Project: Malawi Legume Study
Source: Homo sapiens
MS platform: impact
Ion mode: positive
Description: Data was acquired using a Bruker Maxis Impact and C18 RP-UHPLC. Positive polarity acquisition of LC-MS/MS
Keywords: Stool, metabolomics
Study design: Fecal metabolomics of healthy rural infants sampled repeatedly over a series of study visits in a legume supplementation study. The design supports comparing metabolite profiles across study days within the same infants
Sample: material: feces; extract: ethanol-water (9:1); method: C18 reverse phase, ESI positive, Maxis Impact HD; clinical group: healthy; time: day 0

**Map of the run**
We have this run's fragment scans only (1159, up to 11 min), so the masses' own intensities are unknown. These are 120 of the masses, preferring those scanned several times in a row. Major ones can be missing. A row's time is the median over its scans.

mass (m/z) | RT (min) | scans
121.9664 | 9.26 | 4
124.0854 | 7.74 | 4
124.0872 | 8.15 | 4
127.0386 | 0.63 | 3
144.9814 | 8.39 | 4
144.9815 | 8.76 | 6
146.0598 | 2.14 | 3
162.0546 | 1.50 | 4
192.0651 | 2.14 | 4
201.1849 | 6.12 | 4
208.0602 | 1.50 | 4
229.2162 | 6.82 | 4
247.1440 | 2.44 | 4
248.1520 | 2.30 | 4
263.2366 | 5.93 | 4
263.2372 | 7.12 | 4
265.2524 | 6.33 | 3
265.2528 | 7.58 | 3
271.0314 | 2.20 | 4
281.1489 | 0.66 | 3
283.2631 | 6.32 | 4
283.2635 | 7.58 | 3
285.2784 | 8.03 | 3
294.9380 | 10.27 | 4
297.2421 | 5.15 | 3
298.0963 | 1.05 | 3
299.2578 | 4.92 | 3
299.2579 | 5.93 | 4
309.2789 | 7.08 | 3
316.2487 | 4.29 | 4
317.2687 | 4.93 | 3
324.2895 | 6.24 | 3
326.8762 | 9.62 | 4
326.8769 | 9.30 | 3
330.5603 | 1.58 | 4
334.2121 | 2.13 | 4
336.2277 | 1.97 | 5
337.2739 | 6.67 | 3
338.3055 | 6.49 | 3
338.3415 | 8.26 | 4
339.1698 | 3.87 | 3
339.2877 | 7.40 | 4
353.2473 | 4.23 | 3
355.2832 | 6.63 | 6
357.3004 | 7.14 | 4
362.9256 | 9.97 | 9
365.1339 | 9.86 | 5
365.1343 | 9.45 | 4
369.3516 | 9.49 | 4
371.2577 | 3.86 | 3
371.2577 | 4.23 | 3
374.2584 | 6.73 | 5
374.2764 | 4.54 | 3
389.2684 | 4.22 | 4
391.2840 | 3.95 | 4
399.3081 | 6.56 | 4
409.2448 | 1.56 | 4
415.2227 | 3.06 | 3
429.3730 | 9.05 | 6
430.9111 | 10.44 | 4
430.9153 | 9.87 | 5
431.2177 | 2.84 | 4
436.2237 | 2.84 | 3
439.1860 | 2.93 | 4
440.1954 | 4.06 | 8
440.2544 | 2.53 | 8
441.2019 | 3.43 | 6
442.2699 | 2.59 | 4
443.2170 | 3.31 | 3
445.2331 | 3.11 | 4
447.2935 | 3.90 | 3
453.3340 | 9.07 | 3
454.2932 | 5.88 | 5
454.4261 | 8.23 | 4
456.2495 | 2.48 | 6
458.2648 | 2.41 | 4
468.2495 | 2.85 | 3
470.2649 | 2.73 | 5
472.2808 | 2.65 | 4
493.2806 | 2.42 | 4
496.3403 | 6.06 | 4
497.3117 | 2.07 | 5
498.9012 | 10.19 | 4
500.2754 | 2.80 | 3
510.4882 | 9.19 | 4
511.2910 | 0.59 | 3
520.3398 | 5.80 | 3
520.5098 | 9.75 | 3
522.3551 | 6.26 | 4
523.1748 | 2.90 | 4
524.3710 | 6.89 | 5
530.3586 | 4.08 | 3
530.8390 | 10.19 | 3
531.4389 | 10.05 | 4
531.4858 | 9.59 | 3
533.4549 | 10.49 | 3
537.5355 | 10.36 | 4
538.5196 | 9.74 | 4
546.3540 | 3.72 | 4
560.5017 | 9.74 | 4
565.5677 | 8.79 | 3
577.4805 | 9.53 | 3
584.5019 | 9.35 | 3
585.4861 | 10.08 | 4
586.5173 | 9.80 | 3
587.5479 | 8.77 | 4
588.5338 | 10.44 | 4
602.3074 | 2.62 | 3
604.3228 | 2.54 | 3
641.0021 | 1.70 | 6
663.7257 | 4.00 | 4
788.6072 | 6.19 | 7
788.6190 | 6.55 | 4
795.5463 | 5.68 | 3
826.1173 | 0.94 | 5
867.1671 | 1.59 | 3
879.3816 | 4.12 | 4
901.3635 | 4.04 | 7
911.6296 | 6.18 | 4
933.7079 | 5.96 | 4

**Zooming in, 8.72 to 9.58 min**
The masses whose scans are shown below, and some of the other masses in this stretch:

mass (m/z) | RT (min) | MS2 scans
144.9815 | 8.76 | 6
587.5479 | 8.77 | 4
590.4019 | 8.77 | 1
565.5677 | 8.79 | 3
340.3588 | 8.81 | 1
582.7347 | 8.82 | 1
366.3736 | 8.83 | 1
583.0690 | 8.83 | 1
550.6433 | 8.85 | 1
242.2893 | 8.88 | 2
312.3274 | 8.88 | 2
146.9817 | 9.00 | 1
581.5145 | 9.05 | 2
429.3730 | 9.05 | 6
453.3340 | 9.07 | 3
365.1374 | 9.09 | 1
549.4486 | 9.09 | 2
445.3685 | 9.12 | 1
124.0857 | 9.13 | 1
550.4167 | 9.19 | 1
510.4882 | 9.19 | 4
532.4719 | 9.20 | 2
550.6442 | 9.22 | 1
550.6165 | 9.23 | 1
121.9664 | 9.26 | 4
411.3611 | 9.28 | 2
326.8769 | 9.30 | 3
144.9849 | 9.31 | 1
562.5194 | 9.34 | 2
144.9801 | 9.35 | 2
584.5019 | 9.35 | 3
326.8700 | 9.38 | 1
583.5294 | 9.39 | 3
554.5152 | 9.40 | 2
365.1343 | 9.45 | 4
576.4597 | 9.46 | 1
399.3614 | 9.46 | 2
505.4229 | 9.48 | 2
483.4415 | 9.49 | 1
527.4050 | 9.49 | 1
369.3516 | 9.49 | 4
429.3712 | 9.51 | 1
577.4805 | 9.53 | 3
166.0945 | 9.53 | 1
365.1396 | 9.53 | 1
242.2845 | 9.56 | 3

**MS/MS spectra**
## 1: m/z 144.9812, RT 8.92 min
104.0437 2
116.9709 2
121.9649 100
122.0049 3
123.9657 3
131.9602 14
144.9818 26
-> Reads as inorganic or metal-containing ion. Confidence 0.80.

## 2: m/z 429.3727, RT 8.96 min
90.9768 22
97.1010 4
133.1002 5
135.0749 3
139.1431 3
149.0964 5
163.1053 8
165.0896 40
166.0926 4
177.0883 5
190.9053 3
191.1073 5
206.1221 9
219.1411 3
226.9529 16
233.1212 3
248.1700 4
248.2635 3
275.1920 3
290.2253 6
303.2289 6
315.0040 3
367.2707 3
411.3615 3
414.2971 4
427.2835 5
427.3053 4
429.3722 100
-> Tentative composition C29H49O2+.

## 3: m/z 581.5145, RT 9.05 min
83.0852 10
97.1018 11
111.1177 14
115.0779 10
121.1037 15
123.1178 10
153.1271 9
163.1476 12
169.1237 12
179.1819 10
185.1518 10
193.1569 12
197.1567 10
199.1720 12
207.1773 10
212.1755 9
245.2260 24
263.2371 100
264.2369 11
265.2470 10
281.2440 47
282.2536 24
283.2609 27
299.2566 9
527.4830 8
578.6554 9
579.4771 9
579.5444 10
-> Composition C36H69O5+; not identified further. A better scan would help confirm this.

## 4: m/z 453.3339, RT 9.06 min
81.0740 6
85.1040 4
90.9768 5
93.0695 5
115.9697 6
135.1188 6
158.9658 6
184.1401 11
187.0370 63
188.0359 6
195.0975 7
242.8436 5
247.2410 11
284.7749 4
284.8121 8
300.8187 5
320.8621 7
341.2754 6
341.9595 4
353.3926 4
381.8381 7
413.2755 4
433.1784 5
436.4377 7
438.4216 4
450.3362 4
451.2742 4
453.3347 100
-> Tentative composition C30H45O3+. A better scan would help confirm this.

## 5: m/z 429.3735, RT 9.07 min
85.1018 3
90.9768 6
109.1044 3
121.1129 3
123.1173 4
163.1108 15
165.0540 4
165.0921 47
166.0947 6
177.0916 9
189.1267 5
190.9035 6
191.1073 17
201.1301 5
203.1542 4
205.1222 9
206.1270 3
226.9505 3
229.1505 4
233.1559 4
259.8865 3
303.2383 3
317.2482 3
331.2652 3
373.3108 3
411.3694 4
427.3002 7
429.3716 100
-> Tentative composition C29H49O2+. Confidence 0.80.
Fragment ions:
85.1018 C6H13+
123.1173 C9H15+
165.0921 C10H13O2+
177.0916 C11H13O2+
189.1267 C13H17O+
191.1073 C12H15O2+
205.1222 C13H17O2+
317.2482 C21H33O2+
373.3108 C25H41O2+
429.3716 C29H49O2+ precursor

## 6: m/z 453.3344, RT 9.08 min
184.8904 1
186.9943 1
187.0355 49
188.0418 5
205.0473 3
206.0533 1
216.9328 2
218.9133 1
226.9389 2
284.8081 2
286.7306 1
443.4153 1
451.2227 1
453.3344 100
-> Tentative composition C30H45O3+. A better scan would help confirm this.

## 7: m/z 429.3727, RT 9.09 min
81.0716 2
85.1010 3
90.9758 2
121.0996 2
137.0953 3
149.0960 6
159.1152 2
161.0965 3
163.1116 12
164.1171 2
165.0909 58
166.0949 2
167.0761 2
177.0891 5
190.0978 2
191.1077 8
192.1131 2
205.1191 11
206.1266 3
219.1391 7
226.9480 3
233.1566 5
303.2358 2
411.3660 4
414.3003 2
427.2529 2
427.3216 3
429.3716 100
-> Composition C29H49O2+; not identified further. A better scan would help confirm this. Confidence 0.97.
Fragment ions:
85.1010 C6H13+
137.0953 C9H13O+
149.0960 C10H13O+
161.0965 C11H13O+
163.1116 C11H15O+
165.0909 C10H13O2+
191.1077 C12H15O2+
219.1391 C14H19O2+
429.3716 C29H49O2+ precursor

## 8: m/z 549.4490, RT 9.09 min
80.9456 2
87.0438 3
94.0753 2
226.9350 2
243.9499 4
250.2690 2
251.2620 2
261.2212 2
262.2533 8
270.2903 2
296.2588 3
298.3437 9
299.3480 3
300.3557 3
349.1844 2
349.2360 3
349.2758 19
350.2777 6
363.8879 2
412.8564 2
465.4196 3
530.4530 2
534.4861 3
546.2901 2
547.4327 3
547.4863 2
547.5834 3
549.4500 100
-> Tentative composition C32H62NaO5+. This ion alone may not settle the call.

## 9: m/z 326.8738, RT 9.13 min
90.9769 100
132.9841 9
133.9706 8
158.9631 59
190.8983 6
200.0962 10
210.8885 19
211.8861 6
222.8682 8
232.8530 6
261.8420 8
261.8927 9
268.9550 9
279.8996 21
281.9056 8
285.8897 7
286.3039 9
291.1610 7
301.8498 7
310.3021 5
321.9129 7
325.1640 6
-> Reads as inorganic or metal-containing ion. Confidence 0.65.

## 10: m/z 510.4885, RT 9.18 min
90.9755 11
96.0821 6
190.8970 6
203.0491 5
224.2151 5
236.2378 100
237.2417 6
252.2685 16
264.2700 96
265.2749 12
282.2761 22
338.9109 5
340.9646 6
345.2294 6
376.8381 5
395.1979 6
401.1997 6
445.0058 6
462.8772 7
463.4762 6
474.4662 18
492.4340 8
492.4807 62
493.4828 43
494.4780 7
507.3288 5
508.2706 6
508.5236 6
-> Probably Cer 32:1;O2, C32H63NO3, as [M+H]+. A better scan would help confirm this. Confidence 0.71.
Fragment ions:
236.2378 C16H30N+
252.2685 C17H34N+
264.2700 C18H34N+
474.4662 C32H60NO+

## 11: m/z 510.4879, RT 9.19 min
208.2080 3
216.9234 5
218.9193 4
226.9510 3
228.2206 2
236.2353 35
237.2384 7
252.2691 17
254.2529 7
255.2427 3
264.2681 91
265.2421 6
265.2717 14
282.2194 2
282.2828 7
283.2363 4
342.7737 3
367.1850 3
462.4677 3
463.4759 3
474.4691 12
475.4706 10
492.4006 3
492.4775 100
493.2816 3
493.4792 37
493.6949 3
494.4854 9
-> C32H64NO3+; most likely C32H63NO3 as [M+H]+. No structure assigned. A better scan would help confirm this. Confidence 0.71.
Fragment ions:
252.2691 C17H34N+
264.2681 C18H34N+
474.4691 C32H60NO+
492.4775 C32H62NO2+

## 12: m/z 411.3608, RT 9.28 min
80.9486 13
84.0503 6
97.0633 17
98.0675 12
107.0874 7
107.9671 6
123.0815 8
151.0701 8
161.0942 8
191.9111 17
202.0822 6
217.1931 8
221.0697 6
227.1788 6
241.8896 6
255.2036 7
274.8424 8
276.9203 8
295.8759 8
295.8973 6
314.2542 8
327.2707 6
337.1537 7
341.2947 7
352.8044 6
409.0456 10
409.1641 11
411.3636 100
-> Tentative composition C29H47O+. A better scan would help confirm this.

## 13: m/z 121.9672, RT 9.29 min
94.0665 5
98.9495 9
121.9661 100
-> Reads as inorganic or metal-containing ion. A better scan would help confirm this. Confidence 0.78.

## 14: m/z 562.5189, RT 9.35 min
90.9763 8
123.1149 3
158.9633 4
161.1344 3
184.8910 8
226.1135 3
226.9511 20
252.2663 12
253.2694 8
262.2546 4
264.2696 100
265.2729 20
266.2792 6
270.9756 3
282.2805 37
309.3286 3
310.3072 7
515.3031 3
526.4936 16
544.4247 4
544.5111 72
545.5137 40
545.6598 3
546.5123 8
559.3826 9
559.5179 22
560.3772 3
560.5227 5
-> Fragments are those of a ceramide. Mass fits Cer 18:1;O2/18:2, C36H67NO3, as [M+H]+.
Fragment ions:
264.2696 C18H34N+
282.2805 C18H36NO+
544.5111 C36H66NO2+

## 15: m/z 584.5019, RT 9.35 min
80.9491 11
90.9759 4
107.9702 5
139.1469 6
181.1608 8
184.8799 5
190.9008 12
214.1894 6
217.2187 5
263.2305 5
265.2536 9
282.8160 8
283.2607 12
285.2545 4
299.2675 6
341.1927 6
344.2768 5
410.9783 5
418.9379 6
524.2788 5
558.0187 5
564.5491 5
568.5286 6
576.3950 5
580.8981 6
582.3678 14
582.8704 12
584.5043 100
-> Elutes with scan 14, and the two masses fit one molecule, C36H67NO3, as [M+H]+ there and [M+Na]+ here. The ion is then C36H67NNaO3+.

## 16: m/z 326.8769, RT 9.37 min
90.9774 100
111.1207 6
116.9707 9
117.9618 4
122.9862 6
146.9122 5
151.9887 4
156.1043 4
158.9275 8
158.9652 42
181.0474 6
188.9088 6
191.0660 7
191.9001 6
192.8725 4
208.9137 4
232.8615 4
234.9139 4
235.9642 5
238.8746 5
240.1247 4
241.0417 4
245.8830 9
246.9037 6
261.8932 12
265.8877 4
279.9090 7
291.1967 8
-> Reads as inorganic or metal-containing ion. Confidence 0.65.

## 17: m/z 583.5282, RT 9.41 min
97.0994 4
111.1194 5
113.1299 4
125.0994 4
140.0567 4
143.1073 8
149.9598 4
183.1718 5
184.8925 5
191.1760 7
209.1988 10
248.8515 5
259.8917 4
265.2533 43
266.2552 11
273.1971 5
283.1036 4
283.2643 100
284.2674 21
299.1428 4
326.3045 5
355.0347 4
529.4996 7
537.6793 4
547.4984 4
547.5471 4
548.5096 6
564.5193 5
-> C36H71O5+; most likely C36H70O5 as [M+H]+. No structure assigned. Confidence 0.75.
Fragment ions:
143.1073 C8H15O2+
265.2533 C18H33O+
283.2643 C18H35O2+
529.4996 C36H65O2+

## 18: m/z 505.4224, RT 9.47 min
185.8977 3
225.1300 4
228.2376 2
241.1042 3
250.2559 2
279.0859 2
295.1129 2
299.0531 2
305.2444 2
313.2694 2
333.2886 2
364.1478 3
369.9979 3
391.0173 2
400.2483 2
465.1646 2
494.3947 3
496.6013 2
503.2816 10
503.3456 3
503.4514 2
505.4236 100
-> Tentative composition C30H58NaO4+. This ion alone may not settle the call.

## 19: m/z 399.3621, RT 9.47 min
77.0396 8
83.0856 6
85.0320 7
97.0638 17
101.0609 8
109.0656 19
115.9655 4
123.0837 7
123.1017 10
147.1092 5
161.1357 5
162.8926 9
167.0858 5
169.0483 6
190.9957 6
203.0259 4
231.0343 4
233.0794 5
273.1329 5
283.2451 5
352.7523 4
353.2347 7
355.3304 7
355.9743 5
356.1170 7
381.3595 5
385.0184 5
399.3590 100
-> Small ions: 109.0656 C7H9O+, 83.0856 C6H11+.

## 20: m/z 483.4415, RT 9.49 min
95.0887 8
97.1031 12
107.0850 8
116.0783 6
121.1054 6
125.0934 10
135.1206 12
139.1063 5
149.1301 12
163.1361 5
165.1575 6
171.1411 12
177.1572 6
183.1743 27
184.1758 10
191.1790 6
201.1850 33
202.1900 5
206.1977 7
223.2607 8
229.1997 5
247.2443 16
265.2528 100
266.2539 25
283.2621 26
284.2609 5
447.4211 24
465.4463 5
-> Composition C30H59O4+; not identified further. A better scan would help confirm this. Confidence 0.95.
Candidates for C30H58O4 [M+H]+, with the chance of each:
12-dodecanoyloxyoctadecanoic acid, CCCCCCCCCCCC(=O)OC(CCCCCC)CCCCCCCCCCC(=O)O: 0.05
13-dodecanoyloxyoctadecanoic acid, CCCCCCCCCCCC(=O)OC(CCCCC)CCCCCCCCCCCC(=O)O: 0.04
11-dodecanoyloxyoctadecanoic acid, CCCCCCCCCCCC(=O)OC(CCCCCCC)CCCCCCCCCC(=O)O: 0.03
10-dodecanoyloxyoctadecanoic acid, CCCCCCCCCCCC(=O)OC(CCCCCCCC)CCCCCCCCC(=O)O: 0.03
something else: 0.85
Fragment ions:
107.0850 C8H11+
183.1743 C12H23O+
191.1790 C14H23+
201.1850 C12H25O2+
265.2528 C18H33O+
447.4211 C30H55O2+

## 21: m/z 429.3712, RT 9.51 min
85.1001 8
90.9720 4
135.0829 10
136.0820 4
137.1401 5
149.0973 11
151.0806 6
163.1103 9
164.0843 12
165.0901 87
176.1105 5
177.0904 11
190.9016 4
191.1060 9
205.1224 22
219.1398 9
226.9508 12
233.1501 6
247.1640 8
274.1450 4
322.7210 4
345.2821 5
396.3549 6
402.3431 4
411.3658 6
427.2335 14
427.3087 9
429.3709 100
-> Tentative composition C29H49O2+.

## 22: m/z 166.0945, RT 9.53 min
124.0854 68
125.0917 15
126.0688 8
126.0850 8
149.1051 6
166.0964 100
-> Tentative composition C10H13O2+. The selected precursor is its M+1 isotope peak.

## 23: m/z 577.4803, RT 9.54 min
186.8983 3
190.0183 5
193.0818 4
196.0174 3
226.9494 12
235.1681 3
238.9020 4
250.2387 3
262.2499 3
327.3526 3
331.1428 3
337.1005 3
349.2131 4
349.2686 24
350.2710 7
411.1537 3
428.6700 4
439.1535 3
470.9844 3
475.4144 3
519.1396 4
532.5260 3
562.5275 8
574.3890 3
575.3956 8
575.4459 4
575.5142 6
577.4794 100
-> Tentative composition C34H66NaO5+. This ion alone may not settle the call.

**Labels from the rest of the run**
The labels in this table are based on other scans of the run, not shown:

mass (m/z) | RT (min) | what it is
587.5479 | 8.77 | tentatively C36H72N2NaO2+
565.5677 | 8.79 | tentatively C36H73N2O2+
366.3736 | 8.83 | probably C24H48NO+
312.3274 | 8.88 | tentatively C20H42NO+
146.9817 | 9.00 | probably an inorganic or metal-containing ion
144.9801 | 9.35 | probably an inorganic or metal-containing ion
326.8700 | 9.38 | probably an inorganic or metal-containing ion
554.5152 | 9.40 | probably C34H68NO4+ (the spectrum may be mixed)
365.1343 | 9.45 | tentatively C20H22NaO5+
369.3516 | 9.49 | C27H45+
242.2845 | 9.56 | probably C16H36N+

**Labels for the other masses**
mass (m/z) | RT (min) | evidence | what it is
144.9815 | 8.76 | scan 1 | probably an inorganic or metal-containing ion
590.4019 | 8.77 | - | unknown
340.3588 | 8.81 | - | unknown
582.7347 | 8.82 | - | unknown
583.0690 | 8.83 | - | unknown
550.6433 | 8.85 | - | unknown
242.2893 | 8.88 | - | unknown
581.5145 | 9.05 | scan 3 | probably C36H69O5+
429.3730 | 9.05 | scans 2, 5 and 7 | tentatively C29H49O2+
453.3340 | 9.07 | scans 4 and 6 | tentatively C30H45O3+
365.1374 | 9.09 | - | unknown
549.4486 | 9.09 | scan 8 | tentatively C32H62NaO5+
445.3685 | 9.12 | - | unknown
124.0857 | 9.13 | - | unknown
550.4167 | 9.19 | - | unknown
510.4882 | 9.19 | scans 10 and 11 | likely Cer 32:1;O2, C32H63NO3 [M+H]+
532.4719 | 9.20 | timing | probably [M+Na]+ of the molecule that gives 510.4882 (likely Cer 32:1;O2)
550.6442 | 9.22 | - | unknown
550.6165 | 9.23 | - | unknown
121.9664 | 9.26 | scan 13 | probably an inorganic or metal-containing ion
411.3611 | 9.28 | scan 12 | tentatively C29H47O+
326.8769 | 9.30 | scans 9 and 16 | probably an inorganic or metal-containing ion
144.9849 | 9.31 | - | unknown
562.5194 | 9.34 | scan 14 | Cer 18:1;O2/18:2, C36H67NO3 [M+H]+
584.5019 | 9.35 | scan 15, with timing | probably [M+Na]+ of the molecule that gives 562.5194 (Cer 18:1;O2/18:2)
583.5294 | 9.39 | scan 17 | probably C36H70O5 [M+H]+
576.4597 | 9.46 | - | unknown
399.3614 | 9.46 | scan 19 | unknown
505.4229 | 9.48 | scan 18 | tentatively C30H58NaO4+
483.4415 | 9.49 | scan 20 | probably C30H59O4+
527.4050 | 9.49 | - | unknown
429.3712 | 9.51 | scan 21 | tentatively C29H49O2+
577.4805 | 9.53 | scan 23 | tentatively C34H66NaO5+
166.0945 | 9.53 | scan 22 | perhaps an isotope peak of C10H13O2+
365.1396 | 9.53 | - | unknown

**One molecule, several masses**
- At 9.19 min, 2 masses probably come from one molecule, likely Cer 32:1;O2 (C32H63NO3): 510.4882 [M+H]+ and 532.4719 [M+Na]+.
- At 9.34 min, 2 masses probably come from one molecule, Cer 18:1;O2/18:2 (C36H67NO3): 562.5194 [M+H]+ and 584.5019 [M+Na]+.